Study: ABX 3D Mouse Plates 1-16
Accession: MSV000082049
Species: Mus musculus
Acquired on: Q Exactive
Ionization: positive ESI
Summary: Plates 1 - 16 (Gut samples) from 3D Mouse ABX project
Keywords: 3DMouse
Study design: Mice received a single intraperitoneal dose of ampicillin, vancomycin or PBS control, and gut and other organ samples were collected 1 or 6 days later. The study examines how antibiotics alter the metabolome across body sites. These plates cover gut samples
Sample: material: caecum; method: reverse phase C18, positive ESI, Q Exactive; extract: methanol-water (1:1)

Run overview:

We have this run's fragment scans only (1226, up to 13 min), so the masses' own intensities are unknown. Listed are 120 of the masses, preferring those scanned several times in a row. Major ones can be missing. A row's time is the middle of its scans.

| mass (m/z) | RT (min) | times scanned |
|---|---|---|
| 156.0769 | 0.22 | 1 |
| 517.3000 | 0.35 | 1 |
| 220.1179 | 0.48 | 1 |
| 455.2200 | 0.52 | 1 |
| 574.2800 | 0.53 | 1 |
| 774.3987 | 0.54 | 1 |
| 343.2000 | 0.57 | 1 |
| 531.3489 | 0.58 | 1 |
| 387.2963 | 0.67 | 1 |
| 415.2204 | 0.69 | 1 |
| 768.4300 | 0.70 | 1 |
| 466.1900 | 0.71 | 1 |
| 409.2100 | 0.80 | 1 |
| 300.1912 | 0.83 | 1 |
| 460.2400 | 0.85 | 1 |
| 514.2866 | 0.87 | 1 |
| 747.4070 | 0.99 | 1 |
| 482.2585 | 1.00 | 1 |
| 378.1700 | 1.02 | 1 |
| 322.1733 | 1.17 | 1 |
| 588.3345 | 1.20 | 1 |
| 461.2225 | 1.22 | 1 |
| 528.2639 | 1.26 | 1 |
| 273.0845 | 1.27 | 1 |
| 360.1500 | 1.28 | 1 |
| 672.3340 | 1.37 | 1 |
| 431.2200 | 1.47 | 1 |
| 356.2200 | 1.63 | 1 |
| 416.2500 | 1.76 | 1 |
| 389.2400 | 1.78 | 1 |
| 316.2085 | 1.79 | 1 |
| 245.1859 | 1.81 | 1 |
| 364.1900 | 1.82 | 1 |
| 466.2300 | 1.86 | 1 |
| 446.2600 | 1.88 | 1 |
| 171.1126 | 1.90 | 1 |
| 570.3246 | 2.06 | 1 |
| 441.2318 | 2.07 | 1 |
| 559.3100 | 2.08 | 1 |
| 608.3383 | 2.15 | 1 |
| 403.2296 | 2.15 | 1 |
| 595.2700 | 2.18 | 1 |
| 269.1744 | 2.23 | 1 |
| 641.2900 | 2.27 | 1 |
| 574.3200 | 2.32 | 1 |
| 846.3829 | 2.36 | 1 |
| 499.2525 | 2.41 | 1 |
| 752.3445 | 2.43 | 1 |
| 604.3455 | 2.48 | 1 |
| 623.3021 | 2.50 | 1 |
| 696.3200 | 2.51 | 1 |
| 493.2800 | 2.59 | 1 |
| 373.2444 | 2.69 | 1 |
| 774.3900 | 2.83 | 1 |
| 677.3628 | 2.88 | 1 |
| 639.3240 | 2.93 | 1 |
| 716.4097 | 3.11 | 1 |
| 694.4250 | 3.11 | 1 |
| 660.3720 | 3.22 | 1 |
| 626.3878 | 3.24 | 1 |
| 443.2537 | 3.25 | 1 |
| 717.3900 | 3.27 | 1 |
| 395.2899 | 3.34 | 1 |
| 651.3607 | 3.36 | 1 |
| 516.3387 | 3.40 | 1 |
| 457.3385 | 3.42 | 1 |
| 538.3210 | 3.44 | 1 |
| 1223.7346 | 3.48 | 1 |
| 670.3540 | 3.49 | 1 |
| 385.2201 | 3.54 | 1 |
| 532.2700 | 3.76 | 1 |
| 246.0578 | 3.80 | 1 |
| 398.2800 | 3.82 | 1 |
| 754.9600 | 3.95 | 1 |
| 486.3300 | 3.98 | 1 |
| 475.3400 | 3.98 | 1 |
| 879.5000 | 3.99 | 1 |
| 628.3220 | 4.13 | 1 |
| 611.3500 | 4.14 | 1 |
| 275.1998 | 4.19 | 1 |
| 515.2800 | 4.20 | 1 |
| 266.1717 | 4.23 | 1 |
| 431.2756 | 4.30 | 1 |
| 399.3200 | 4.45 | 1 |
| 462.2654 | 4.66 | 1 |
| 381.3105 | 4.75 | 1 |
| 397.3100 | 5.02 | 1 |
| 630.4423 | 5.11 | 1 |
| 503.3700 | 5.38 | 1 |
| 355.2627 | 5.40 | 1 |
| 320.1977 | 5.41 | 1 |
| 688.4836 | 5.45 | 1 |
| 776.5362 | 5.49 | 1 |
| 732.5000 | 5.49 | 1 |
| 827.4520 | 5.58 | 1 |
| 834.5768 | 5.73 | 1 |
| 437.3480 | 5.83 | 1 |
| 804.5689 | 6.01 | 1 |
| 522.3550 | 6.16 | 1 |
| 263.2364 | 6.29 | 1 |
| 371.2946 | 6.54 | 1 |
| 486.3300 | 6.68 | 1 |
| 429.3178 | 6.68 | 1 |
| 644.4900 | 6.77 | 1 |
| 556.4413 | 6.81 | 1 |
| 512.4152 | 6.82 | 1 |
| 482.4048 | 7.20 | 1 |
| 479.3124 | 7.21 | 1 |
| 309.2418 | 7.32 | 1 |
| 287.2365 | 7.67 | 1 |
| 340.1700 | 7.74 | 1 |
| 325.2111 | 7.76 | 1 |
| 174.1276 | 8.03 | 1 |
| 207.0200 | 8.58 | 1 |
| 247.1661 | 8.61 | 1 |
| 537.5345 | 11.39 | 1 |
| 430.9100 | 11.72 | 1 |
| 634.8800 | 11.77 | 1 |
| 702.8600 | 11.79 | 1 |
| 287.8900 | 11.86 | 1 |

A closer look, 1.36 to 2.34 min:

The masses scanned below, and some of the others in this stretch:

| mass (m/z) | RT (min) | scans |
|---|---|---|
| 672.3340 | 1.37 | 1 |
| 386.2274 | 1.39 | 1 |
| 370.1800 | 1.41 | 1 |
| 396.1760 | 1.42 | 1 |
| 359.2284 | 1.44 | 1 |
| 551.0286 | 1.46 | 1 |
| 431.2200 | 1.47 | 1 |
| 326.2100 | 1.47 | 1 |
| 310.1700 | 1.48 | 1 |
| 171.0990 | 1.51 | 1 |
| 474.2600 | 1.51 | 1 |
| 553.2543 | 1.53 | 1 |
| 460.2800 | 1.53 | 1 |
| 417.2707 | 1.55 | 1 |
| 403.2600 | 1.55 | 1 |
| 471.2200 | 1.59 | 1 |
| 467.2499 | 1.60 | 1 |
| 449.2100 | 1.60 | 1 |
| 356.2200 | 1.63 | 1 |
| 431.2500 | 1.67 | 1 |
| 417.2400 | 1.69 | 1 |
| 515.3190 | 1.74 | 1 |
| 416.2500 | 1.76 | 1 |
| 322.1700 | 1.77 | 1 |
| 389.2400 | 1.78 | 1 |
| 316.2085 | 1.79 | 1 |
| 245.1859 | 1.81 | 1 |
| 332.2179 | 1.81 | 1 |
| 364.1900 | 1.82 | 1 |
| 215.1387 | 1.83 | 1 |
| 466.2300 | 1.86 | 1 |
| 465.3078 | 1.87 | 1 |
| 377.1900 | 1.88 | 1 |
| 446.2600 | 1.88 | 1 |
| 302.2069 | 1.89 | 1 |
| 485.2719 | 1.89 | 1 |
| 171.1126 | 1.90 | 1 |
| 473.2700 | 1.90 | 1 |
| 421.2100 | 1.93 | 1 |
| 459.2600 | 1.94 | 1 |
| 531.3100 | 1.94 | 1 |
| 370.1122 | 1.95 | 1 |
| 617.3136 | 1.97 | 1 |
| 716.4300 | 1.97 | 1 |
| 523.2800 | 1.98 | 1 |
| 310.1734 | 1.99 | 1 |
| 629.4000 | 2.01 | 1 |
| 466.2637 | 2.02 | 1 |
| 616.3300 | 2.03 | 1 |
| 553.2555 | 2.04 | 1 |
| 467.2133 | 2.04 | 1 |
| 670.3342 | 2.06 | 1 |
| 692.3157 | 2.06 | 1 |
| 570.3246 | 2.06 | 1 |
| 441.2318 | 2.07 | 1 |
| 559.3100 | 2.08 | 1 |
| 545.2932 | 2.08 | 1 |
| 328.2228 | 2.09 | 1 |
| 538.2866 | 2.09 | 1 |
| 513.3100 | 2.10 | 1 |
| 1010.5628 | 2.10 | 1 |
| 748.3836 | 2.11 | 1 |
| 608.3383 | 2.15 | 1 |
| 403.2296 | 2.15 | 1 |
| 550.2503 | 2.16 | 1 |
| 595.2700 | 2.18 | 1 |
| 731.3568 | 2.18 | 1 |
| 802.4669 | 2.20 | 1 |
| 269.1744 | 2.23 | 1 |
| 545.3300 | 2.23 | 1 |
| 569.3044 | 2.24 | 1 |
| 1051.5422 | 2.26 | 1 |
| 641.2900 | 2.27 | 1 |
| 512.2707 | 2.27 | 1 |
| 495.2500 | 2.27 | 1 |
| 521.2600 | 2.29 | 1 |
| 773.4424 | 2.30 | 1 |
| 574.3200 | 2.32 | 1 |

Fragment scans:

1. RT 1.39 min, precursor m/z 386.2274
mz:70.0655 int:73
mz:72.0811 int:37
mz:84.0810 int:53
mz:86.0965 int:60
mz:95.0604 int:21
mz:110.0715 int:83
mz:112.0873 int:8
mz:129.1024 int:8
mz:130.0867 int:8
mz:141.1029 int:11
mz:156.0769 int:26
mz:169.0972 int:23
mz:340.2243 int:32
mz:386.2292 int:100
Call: Tentative composition C18H32N3O6+.
Annotated peaks:
  70.0655 C4H8N+
  72.0811 C4H10N+
  84.0810 C5H10N+
  86.0965 C5H12N+
  95.0604 C5H7N2+
  110.0715 C5H8N3+
  112.0873 C5H10N3+
  130.0867 C6H12NO2+
  141.1029 C7H13N2O+
  156.0769 C6H10N3O2+
  169.0972 C8H13N2O2+
  340.2243 C17H30N3O4+ (loss of CH2O2)
  386.2292 precursor

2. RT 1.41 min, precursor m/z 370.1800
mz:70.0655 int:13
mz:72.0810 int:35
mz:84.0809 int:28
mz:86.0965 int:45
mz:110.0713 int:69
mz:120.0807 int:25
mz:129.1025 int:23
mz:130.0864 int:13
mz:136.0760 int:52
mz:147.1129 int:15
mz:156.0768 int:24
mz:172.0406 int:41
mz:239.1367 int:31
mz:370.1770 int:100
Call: Small ions: 156.0768 C6H10N3O2+, 147.1129 C6H15N2O2+, 136.0760 C8H10NO+, 130.0864 C6H12NO2+, 120.0807 C8H10N+, 110.0713 C5H8N3+, 86.0965 C5H12N+, 84.0809 C5H10N+, 72.0810 C4H10N+, 70.0655 C4H8N+. Formula: undetermined. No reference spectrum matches.

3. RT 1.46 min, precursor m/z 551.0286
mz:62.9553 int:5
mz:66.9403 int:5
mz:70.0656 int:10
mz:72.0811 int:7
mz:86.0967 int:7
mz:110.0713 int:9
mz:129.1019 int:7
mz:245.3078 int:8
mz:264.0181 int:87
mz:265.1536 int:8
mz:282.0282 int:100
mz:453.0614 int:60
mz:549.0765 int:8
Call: Small ions: 110.0713 C5H8N3+, 86.0967 C5H12N+, 72.0811 C4H10N+, 70.0656 C4H8N+. Formula: undetermined. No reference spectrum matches.

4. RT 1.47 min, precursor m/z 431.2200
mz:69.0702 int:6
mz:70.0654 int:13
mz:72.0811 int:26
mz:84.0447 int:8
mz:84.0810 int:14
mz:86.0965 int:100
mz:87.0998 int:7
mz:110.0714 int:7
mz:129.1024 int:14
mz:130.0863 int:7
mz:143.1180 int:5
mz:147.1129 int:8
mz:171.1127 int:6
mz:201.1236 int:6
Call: Small ions: 171.1127 C8H15N2O2+, 147.1129 C6H15N2O2+, 130.0863 C6H12NO2+, 110.0714 C5H8N3+, 86.0965 C5H12N+, 84.0810 C5H10N+, 84.0447 C4H6NO+, 72.0811 C4H10N+, 70.0654 C4H8N+, 69.0702 C5H9+. Tentative formulas, best first: C19H32N6NaO2S+, score 0.22. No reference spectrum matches.

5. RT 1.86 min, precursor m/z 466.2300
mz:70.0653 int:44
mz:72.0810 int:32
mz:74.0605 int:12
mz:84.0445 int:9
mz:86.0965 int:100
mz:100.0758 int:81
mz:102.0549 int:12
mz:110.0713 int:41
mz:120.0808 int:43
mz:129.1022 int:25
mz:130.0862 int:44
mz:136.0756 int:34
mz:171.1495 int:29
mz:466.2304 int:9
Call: Small ions: 171.1495 C9H19N2O+, 136.0756 C8H10NO+, 130.0862 C6H12NO2+, 120.0808 C8H10N+, 110.0713 C5H8N3+, 102.0549 C4H8NO2+, 100.0758 C5H10NO+, 86.0965 C5H12N+, 84.0445 C4H6NO+, 74.0605 C3H8NO+, 72.0810 C4H10N+, 70.0653 C4H8N+. Formula: undetermined. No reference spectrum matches.

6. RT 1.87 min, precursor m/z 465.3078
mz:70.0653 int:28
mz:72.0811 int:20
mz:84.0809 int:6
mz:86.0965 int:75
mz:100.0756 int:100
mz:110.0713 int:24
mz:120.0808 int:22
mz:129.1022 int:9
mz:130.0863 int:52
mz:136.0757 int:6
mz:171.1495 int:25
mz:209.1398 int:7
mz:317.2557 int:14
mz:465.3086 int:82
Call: Ion C24H41N4O5+, likely [M+H]+ of C24H40N4O5; structure open.
Annotated peaks:
  70.0653 C4H8N+
  72.0811 C4H10N+
  84.0809 C5H10N+
  86.0965 C5H12N+
  100.0756 C5H10NO+
  110.0713 C5H8N3+
  120.0808 C8H10N+
  130.0863 C6H12NO2+
  136.0757 C8H10NO+
  171.1495 C9H19N2O+
  209.1398 C10H17N4O+
  317.2557 C15H33N4O3+
  465.3086 precursor
Candidates for C24H40N4O5 [M+H]+, with the chance of each:
  CC(=O)NCCCNCCCCN(CCCNC(=O)C(C)O)C(=O)CCc1ccc(O)cc1 (in silico) 0.11
  other 0.89

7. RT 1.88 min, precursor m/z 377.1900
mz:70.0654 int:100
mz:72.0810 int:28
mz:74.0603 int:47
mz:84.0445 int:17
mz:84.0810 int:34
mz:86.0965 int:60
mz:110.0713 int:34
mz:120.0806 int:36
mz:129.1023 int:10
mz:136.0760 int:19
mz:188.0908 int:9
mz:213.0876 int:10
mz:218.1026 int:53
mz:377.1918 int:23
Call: Small ions: 136.0760 C8H10NO+, 120.0806 C8H10N+, 110.0713 C5H8N3+, 86.0965 C5H12N+, 84.0810 C5H10N+, 84.0445 C4H6NO+, 74.0603 C3H8NO+, 72.0810 C4H10N+, 70.0654 C4H8N+. Formula: undetermined. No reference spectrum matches.

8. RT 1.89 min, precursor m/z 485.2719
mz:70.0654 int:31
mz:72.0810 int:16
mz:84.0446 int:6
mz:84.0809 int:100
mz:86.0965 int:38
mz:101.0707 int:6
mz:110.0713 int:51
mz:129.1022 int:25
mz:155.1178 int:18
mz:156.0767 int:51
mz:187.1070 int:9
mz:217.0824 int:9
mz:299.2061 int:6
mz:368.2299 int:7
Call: Tentative composition C21H37N6O7+. A better scan would help confirm this.
Annotated peaks:
  70.0654 C4H8N+
  72.0810 C4H10N+
  84.0446 C4H6NO+
  84.0809 C5H10N+
  86.0965 C5H12N+
  101.0707 C4H9N2O+
  110.0713 C5H8N3+
  155.1178 C8H15N2O+
  156.0767 C6H10N3O2+
  187.1070 C8H15N2O3+
  368.2299 C17H30N5O4+

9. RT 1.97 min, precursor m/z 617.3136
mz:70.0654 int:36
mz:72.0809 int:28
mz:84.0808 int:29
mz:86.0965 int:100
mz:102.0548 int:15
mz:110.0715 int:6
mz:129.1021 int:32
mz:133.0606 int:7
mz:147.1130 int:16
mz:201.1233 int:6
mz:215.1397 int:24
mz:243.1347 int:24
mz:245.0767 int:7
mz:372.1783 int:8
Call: Tentative composition C26H45N6O11+. This ion alone may not settle the call.
Annotated peaks:
  70.0654 C4H8N+
  72.0809 C4H10N+
  84.0808 C5H10N+
  86.0965 C5H12N+
  102.0548 C4H8NO2+
  110.0715 C5H8N3+
  133.0606 C4H9N2O3+
  147.1130 C6H15N2O2+
  201.1233 C9H17N2O3+
  215.1397 C10H19N2O3+
  245.0767 C9H13N2O6+

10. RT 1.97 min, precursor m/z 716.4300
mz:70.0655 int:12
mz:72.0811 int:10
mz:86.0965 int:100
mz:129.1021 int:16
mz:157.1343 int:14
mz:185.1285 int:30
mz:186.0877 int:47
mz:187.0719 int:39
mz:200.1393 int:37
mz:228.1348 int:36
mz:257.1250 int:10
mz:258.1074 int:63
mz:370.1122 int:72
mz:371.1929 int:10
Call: Tentative composition C31H58N9O10+. This ion alone may not settle the call.
Annotated peaks:
  70.0655 C4H8N+
  72.0811 C4H10N+
  86.0965 C5H12N+
  157.1343 C8H17N2O+
  185.1285 C9H17N2O2+
  186.0877 C7H12N3O3+
  200.1393 C9H18N3O2+
  228.1348 C10H18N3O3+
  258.1074 C8H14N6O4+•

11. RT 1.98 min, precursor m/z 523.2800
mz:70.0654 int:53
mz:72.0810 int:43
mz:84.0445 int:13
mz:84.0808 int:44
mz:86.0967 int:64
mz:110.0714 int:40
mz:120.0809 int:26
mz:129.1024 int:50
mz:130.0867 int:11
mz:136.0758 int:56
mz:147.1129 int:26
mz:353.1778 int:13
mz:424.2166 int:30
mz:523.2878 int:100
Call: Small ions: 147.1129 C6H15N2O2+, 136.0758 C8H10NO+, 130.0867 C6H12NO2+, 120.0809 C8H10N+, 110.0714 C5H8N3+, 86.0967 C5H12N+, 84.0808 C5H10N+, 84.0445 C4H6NO+, 72.0810 C4H10N+, 70.0654 C4H8N+. Formula: undetermined. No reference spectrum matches.

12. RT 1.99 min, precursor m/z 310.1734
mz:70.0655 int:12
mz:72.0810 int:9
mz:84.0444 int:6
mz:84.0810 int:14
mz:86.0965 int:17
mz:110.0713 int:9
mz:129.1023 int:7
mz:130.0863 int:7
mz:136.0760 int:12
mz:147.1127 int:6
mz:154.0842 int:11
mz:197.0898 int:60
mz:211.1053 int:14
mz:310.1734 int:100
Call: Ion C13H25N3NaO4+, likely [M+Na]+ of C13H25N3O4; structure open.
Annotated peaks:
  70.0655 C4H8N+
  72.0810 C4H10N+
  84.0444 C4H6NO+
  84.0810 C5H10N+
  86.0965 C5H12N+
  110.0713 C5H8N3+
  130.0863 C6H12NO2+
  136.0760 C8H10NO+
  147.1127 C6H15N2O2+
  154.0842 C6H13NNaO2+
  197.0898 C7H14N2NaO3+
  211.1053 C8H16N2NaO3+ (loss of C5H9NO)
  310.1734 precursor
Candidates for C13H25N3O4 [M+Na]+, with the chance of each:
  Ile-Gly-Val, CCC(C)C(N)C(=O)NCC(=O)NC(C(=O)O)C(C)C 0.13
  other 0.87

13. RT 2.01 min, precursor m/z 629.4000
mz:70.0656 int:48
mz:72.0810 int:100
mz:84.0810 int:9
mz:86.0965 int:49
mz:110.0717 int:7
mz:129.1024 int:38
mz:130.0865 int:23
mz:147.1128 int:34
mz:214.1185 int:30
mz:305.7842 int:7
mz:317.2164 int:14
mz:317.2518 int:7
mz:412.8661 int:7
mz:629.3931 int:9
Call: Ion C28H53N8O8+, likely [M+H]+ of C28H52N8O8; structure open.
Annotated peaks:
  70.0656 C4H8N+
  72.0810 C4H10N+
  84.0810 C5H10N+
  86.0965 C5H12N+
  110.0717 C5H8N3+
  130.0865 C6H12NO2+
  147.1128 C6H15N2O2+
  214.1185 C9H16N3O3+
  629.3931 precursor

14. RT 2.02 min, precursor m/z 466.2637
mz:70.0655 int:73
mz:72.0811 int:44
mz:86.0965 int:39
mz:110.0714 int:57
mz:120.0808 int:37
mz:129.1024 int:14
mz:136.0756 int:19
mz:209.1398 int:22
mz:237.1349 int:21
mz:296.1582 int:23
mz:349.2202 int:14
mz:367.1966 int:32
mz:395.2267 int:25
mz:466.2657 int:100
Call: Ion C20H37N5NaO6+, likely [M+Na]+ of C20H37N5O6; structure open.
Annotated peaks:
  70.0655 C4H8N+
  72.0811 C4H10N+
  86.0965 C5H12N+
  110.0714 C5H8N3+
  120.0808 C8H10N+
  136.0756 C8H10NO+
  209.1398 C10H17N4O+
  237.1349 C11H17N4O2+
  296.1582 C12H23N3NaO4+
  349.2202 C16H30N4NaO3+
  395.2267 C17H32N4NaO5+ (loss of C3H5NO)
  466.2657 precursor

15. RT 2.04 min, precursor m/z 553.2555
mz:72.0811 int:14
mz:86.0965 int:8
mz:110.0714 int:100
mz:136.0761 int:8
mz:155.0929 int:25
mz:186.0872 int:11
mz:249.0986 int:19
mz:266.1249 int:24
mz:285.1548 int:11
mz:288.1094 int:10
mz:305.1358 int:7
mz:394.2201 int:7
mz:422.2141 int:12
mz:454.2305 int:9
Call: Tentative composition C23H37N8O6S+.
Annotated peaks:
  72.0811 C4H10N+
  86.0965 C5H12N+
  110.0714 C5H8N3+
  136.0761 C8H10NO+
  155.0929 C6H11N4O+
  186.0872 C7H12N3O3+
  249.0986 C11H13N4O3+
  266.1249 C11H16N5O3+
  394.2201 C17H28N7O4+
  422.2141 C18H28N7O5+

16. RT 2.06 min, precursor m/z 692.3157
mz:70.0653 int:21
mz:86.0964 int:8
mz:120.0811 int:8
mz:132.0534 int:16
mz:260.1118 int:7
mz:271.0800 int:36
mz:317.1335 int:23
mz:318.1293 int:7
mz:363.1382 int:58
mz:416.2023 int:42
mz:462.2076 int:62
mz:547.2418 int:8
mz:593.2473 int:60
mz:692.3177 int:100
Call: Tentative composition C28H47N9NaO8S+.
Annotated peaks:
  70.0653 C4H8N+
  86.0964 C5H12N+
  120.0811 C8H10N+
  132.0534 C5H7N3Na+
  260.1118 C10H15N5NaO2+
  271.0800 C11H12N4NaO3+
  547.2418 C22H36N8NaO5S+
  593.2473 C23H38N8NaO7S+ (loss of C5H9NO)
  692.3177 precursor

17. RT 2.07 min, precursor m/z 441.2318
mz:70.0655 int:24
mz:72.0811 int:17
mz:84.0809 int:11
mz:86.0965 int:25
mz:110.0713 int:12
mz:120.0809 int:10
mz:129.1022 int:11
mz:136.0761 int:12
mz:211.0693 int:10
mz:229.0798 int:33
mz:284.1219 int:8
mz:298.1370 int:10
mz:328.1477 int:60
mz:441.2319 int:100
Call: Tentative composition C18H34N4NaO7+.
Annotated peaks:
  70.0655 C4H8N+
  72.0811 C4H10N+
  84.0809 C5H10N+
  86.0965 C5H12N+
  110.0713 C5H8N3+
  120.0809 C8H10N+
  136.0761 C8H10NO+
  211.0693 C7H12N2NaO4+
  229.0798 C7H14N2NaO5+
  284.1219 C10H19N3NaO5+
  298.1370 C11H21N3NaO5+
  328.1477 C12H23N3NaO6+
  441.2319 precursor

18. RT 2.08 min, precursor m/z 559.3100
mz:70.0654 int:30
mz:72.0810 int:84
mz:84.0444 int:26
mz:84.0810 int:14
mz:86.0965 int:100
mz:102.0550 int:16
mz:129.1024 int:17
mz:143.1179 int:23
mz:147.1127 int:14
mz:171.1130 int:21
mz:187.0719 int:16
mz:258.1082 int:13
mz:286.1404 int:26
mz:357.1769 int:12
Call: Tentative composition C24H43N6O9+.
Annotated peaks:
  70.0654 C4H8N+
  72.0810 C4H10N+
  84.0444 C4H6NO+
  84.0810 C5H10N+
  86.0965 C5H12N+
  102.0550 C4H8NO2+
  143.1179 C7H15N2O+
  147.1127 C6H15N2O2+
  171.1130 C8H15N2O2+
  258.1082 C10H16N3O5+
  286.1404 C12H20N3O5+
  357.1769 C15H25N4O6+

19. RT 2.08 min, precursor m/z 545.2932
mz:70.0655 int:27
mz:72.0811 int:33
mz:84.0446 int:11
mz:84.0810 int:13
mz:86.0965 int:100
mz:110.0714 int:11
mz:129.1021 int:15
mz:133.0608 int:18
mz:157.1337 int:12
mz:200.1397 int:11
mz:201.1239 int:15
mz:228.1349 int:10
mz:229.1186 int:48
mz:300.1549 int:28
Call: Ion C23H41N6O9+, likely [M+H]+ of C23H40N6O9; structure open. Likely class: Polypeptides. A better scan would help confirm this.
Annotated peaks:
  70.0655 C4H8N+
  72.0811 C4H10N+
  84.0446 C4H6NO+
  84.0810 C5H10N+
  86.0965 C5H12N+
  110.0714 C5H8N3+
  133.0608 C4H9N2O3+
  157.1337 C8H17N2O+
  200.1397 C9H18N3O2+
  201.1239 C9H17N2O3+
  228.1349 C10H18N3O3+
  229.1186 C10H17N2O4+
  300.1549 C13H22N3O5+

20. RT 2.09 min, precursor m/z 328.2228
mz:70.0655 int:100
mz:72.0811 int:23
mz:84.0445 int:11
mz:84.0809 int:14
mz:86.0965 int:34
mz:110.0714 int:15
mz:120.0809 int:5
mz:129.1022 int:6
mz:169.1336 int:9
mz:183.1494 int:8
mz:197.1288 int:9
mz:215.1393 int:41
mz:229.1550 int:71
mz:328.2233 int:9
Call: [M+H]+ of C16H29N3O4; a weak lead is CCC(C)C(NC(=O)C1CCCN1C(=O)C(N)C(C)C)C(=O)O or something close to it.
Annotated peaks:
  70.0655 C4H8N+
  72.0811 C4H10N+
  84.0445 C4H6NO+
  84.0809 C5H10N+
  86.0965 C5H12N+
  110.0714 C5H8N3+
  120.0809 C8H10N+
  169.1336 C9H17N2O+
  183.1494 C10H19N2O+
  197.1288 C10H17N2O2+
  215.1393 C10H19N2O3+
  229.1550 C11H21N2O3+ (loss of C5H9NO)
  328.2233 precursor
Candidates for C16H29N3O4 [M+H]+, with the chance of each:
  CCC(C)C(NC(=O)C1CCCN1C(=O)C(N)C(C)C)C(=O)O 0.32
  Diprotin B, CC(C)CC(NC(=O)C1CCCN1C(=O)C(N)C(C)C)C(=O)O 0.21
  Ile-Pro-Val, CCC(C)C(N)C(=O)N1CCCC1C(=O)NC(C(=O)O)C(C)C 0.04
  other 0.43

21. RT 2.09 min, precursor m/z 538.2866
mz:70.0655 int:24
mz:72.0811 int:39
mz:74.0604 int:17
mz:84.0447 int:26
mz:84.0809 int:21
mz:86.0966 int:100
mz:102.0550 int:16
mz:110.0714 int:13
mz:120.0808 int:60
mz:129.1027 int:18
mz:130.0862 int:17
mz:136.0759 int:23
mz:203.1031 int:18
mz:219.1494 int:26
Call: Ion C25H40N5O8+, likely [M+H]+ of C25H39N5O8; structure open.
Annotated peaks:
  70.0655 C4H8N+
  72.0811 C4H10N+
  74.0604 C3H8NO+
  84.0447 C4H6NO+
  84.0809 C5H10N+
  86.0966 C5H12N+
  102.0550 C4H8NO2+
  110.0714 C5H8N3+
  120.0808 C8H10N+
  130.0862 C6H12NO2+
  136.0759 C8H10NO+
  203.1031 C8H15N2O4+
  219.1494 C13H19N2O+
Candidates for C25H39N5O8 [M+H]+, with the chance of each:
  CC(NC(=O)C(NC(=O)C(NC(=O)C(NC(=O)C(N)Cc1ccccc1)C(C)C)C(C)O)C(C)O)C(=O)O (in silico) 0.21
  other 0.79

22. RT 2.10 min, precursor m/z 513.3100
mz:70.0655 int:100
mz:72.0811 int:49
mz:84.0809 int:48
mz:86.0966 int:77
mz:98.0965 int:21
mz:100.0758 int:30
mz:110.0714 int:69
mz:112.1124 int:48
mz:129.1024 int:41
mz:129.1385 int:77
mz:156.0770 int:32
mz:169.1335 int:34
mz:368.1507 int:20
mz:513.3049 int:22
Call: Small ions: 169.1335 C9H17N2O+, 156.0770 C6H10N3O2+, 129.1385 C7H17N2+, 112.1124 C7H14N+, 110.0714 C5H8N3+, 100.0758 C5H10NO+, 98.0965 C6H12N+, 86.0966 C5H12N+, 84.0809 C5H10N+, 72.0811 C4H10N+, 70.0655 C4H8N+. Tentative formulas, best first: C25H45N4O5S+, score 0.21. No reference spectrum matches.

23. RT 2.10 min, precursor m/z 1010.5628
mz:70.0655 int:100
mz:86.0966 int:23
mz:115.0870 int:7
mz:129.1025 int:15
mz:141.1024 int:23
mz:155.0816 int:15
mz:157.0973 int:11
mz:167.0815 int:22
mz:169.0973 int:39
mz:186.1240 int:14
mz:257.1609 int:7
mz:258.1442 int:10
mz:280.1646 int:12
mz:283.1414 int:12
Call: Ion C44H76N13O14+, likely [M+H]+ of C44H75N13O14; structure open.
Annotated peaks:
  70.0655 C4H8N+
  86.0966 C5H12N+
  115.0870 C5H11N2O+
  141.1024 C7H13N2O+
  155.0816 C7H11N2O2+
  157.0973 C7H13N2O2+
  167.0815 C8H11N2O2+
  169.0973 C8H13N2O2+
  186.1240 C8H16N3O2+
  257.1609 C11H21N4O3+
  258.1442 C11H20N3O4+
  283.1414 C13H15N8+

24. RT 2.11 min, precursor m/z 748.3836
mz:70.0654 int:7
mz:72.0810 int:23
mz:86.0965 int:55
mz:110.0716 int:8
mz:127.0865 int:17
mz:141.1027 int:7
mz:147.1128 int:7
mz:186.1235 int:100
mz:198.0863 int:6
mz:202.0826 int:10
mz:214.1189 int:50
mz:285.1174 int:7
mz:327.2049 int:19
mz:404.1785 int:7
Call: Tentative composition C30H54N9O13+. This ion alone may not settle the call.
Annotated peaks:
  70.0654 C4H8N+
  72.0810 C4H10N+
  86.0965 C5H12N+
  110.0716 C5H8N3+
  127.0865 C6H11N2O+
  141.1027 C7H13N2O+
  147.1128 C6H15N2O2+
  186.1235 C8H16N3O2+
  202.0826 C7H12N3O4+
  214.1189 C9H16N3O3+
  285.1174 C10H21O9+
  327.2049 C16H23N8+

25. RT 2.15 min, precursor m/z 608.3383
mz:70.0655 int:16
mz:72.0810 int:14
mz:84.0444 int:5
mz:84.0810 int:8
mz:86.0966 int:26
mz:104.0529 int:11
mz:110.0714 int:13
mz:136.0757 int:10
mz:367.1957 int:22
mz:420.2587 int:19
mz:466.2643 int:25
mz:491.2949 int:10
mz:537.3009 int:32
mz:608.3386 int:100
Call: Tentative composition C26H47N7NaO8+.
Annotated peaks:
  70.0655 C4H8N+
  72.0810 C4H10N+
  84.0444 C4H6NO+
  84.0810 C5H10N+
  86.0966 C5H12N+
  110.0714 C5H8N3+
  136.0757 C8H10NO+
  367.1957 C15H28N4NaO5+
  491.2949 C22H40N6NaO5+
  537.3009 C23H42N6NaO7+ (loss of C3H5NO)
  608.3386 precursor

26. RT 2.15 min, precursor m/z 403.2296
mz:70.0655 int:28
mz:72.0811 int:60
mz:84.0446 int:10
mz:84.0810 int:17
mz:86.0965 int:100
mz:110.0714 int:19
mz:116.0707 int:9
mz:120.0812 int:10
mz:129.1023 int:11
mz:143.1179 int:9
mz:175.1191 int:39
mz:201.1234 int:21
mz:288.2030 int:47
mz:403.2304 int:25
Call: Ion C16H31N6O6+, likely [M+H]+ of C16H30N6O6; structure open. Likely class: Polypeptides.
Annotated peaks:
  70.0655 C4H8N+
  72.0811 C4H10N+
  84.0446 C4H6NO+
  84.0810 C5H10N+
  86.0965 C5H12N+
  110.0714 C5H8N3+
  116.0707 C5H10NO2+
  120.0812 C8H10N+
  143.1179 C7H15N2O+
  175.1191 C6H15N4O2+
  201.1234 C9H17N2O3+
  288.2030 C12H26N5O3+
  403.2304 precursor
Candidates for C16H30N6O6 [M+H]+, with the chance of each:
  Asp-Ile-Arg, CCC(C)C(NC(=O)C(N)CC(=O)O)C(=O)NC(CCCN=C(N)N)C(=O)O 0.07
  aspartylleucylarginine, CC(C)CC(NC(=O)C(N)CC(=O)O)C(=O)NC(CCCN=C(N)N)C(=O)O 0.03
  other 0.90

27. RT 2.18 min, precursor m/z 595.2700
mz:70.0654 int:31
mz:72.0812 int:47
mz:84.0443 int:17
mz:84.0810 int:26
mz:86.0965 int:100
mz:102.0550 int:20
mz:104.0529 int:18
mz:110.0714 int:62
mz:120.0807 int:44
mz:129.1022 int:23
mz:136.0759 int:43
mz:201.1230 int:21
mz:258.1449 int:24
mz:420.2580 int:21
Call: Small ions: 136.0759 C8H10NO+, 120.0807 C8H10N+, 110.0714 C5H8N3+, 102.0550 C4H8NO2+, 86.0965 C5H12N+, 84.0810 C5H10N+, 84.0443 C4H6NO+, 72.0812 C4H10N+, 70.0654 C4H8N+. Formula: undetermined. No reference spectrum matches.

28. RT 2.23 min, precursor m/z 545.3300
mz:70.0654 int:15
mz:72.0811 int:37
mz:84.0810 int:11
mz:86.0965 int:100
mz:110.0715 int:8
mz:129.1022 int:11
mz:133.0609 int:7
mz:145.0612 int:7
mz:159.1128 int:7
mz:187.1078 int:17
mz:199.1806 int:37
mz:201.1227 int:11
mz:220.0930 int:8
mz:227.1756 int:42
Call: Tentative composition C24H45N6O8+.
Annotated peaks:
  70.0654 C4H8N+
  72.0811 C4H10N+
  84.0810 C5H10N+
  86.0965 C5H12N+
  110.0715 C5H8N3+
  133.0609 C4H9N2O3+
  145.0612 C5H9N2O3+
  159.1128 C7H15N2O2+
  187.1078 C8H15N2O3+
  199.1806 C11H23N2O+
  201.1227 C9H17N2O3+
  220.0930 C7H14N3O5+
  227.1756 C12H23N2O2+

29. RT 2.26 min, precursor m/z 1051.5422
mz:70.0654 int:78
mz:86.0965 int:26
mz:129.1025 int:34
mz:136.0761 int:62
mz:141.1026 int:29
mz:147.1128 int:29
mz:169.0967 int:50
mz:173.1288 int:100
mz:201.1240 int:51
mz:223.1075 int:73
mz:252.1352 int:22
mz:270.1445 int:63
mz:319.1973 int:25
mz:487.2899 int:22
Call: Small ions: 173.1288 C8H17N2O2+, 147.1128 C6H15N2O2+, 141.1026 C7H13N2O+, 136.0761 C8H10NO+, 86.0965 C5H12N+, 70.0654 C4H8N+. Formula: undetermined. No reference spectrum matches.

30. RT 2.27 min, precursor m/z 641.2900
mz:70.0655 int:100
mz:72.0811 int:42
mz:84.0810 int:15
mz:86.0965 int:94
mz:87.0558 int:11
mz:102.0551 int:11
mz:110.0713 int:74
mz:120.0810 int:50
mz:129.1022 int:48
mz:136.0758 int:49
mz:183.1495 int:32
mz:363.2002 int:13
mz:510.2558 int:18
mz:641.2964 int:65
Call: Small ions: 136.0758 C8H10NO+, 120.0810 C8H10N+, 110.0713 C5H8N3+, 102.0551 C4H8NO2+, 87.0558 C3H7N2O+, 86.0965 C5H12N+, 84.0810 C5H10N+, 72.0811 C4H10N+, 70.0655 C4H8N+. Formula: undetermined. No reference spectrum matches.

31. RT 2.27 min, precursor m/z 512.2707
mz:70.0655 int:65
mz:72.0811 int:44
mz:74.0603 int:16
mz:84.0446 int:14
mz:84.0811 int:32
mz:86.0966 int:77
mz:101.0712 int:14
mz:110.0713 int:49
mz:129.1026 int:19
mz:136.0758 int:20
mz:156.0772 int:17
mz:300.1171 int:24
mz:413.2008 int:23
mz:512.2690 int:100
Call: Small ions: 136.0758 C8H10NO+, 110.0713 C5H8N3+, 101.0712 C4H9N2O+, 86.0966 C5H12N+, 84.0811 C5H10N+, 84.0446 C4H6NO+, 74.0603 C3H8NO+, 72.0811 C4H10N+, 70.0655 C4H8N+. Formula: undetermined. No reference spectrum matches.

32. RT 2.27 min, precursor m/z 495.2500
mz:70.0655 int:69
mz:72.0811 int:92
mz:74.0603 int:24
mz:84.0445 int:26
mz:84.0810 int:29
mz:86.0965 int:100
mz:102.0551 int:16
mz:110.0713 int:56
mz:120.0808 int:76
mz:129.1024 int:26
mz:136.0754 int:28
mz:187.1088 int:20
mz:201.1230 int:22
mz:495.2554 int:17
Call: Small ions: 136.0754 C8H10NO+, 120.0808 C8H10N+, 110.0713 C5H8N3+, 102.0551 C4H8NO2+, 86.0965 C5H12N+, 84.0810 C5H10N+, 84.0445 C4H6NO+, 74.0603 C3H8NO+, 72.0811 C4H10N+, 70.0655 C4H8N+. Formula: undetermined. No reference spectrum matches.

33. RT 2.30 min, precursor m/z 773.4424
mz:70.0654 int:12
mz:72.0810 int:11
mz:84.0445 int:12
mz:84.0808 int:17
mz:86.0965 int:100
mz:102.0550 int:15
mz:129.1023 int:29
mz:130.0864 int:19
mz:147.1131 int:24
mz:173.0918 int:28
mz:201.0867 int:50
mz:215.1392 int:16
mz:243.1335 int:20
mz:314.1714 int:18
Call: Tentative composition C34H61N8O12+.
Annotated peaks:
  70.0654 C4H8N+
  72.0810 C4H10N+
  84.0445 C4H6NO+
  84.0808 C5H10N+
  86.0965 C5H12N+
  102.0550 C4H8NO2+
  130.0864 C6H12NO2+
  147.1131 C6H15N2O2+
  173.0918 C7H13N2O3+
  201.0867 C8H13N2O4+
  215.1392 C10H19N2O3+
  243.1335 C11H19N2O4+

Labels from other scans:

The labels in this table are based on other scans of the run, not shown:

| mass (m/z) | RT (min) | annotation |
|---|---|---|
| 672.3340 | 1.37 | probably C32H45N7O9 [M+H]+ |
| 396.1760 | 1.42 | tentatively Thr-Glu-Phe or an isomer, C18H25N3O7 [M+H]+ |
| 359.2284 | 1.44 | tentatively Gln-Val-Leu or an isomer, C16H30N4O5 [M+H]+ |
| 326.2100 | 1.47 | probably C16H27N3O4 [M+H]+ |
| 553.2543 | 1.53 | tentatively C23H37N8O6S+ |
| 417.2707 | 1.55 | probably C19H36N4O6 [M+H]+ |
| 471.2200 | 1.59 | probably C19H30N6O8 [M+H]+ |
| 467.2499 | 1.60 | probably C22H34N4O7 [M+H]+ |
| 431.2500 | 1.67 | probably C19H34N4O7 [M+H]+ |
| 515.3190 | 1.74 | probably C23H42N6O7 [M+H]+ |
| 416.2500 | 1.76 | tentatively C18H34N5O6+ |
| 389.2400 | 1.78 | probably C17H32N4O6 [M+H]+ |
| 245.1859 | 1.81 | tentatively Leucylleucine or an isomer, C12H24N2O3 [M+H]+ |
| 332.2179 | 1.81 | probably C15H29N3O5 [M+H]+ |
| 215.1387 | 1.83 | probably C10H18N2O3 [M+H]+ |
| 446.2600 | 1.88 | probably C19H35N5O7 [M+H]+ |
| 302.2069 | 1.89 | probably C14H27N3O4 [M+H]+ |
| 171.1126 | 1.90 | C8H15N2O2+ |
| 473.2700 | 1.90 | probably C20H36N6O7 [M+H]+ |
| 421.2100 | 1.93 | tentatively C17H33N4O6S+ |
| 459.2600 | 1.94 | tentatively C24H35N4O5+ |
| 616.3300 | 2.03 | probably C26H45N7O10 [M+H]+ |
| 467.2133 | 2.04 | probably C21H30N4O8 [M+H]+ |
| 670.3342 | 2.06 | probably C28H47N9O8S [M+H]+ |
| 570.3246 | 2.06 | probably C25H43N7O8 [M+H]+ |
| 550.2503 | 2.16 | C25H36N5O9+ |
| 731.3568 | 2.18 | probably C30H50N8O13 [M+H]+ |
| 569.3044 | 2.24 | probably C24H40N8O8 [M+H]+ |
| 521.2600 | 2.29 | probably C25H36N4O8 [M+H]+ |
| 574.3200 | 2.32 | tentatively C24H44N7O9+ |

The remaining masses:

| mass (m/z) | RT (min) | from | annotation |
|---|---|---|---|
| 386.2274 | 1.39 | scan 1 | tentatively C18H32N3O6+ |
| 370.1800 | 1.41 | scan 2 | unknown |
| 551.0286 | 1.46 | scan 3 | unknown |
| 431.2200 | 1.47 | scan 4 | unknown |
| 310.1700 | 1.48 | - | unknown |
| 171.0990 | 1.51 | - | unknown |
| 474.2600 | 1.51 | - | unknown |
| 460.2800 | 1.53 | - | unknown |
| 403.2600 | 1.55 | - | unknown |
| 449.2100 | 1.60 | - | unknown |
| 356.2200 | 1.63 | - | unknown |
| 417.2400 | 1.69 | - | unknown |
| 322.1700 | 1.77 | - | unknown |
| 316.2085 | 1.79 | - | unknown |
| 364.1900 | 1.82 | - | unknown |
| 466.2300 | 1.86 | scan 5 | unknown |
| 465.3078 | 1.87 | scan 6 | probably C24H40N4O5 [M+H]+ |
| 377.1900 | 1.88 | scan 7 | unknown |
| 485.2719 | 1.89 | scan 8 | tentatively C21H37N6O7+ |
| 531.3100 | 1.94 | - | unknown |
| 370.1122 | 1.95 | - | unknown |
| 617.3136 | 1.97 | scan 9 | tentatively C26H45N6O11+ |
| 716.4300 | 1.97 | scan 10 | tentatively C31H58N9O10+ |
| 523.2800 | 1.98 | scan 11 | unknown |
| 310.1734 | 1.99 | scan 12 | probably C13H25N3O4 [M+Na]+ |
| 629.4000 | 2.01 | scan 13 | probably C28H52N8O8 [M+H]+ |
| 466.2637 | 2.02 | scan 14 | probably C20H37N5O6 [M+Na]+ |
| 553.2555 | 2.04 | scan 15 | tentatively C23H37N8O6S+ |
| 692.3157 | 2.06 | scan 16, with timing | probably [M+Na]+ of the molecule that gives 670.3342 (C28H47N9O8S) |
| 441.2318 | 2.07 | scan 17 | tentatively C18H34N4NaO7+ |
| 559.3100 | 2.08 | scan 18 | tentatively C24H43N6O9+ |
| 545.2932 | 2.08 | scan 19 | probably C23H40N6O9 [M+H]+ |
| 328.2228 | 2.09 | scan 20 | tentatively CCC(C)C(NC(=O)C1CCCN1C(=O)C(N)C(C)C)C(=O)O or an isomer, C16H29N3O4 [M+H]+ |
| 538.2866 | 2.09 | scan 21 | probably C25H39N5O8 [M+H]+ |
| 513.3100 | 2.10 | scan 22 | unknown |
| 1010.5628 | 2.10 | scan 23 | probably C44H75N13O14 [M+H]+ |
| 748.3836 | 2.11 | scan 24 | tentatively C30H54N9O13+ |
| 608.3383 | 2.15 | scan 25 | tentatively C26H47N7NaO8+ |
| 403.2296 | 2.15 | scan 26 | probably C16H30N6O6 [M+H]+ |
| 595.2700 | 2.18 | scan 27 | unknown |
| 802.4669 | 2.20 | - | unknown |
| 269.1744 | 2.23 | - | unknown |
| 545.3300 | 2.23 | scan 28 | tentatively C24H45N6O8+ |
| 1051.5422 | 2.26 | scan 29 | unknown |
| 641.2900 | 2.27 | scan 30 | unknown |
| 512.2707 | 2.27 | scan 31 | unknown |
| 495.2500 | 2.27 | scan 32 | unknown |
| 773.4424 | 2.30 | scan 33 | tentatively C34H61N8O12+ |

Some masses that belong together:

- At 2.06 min, 2 masses probably come from one molecule, C28H47N9O8S: 670.3342 [M+H]+ and 692.3157 [M+Na]+.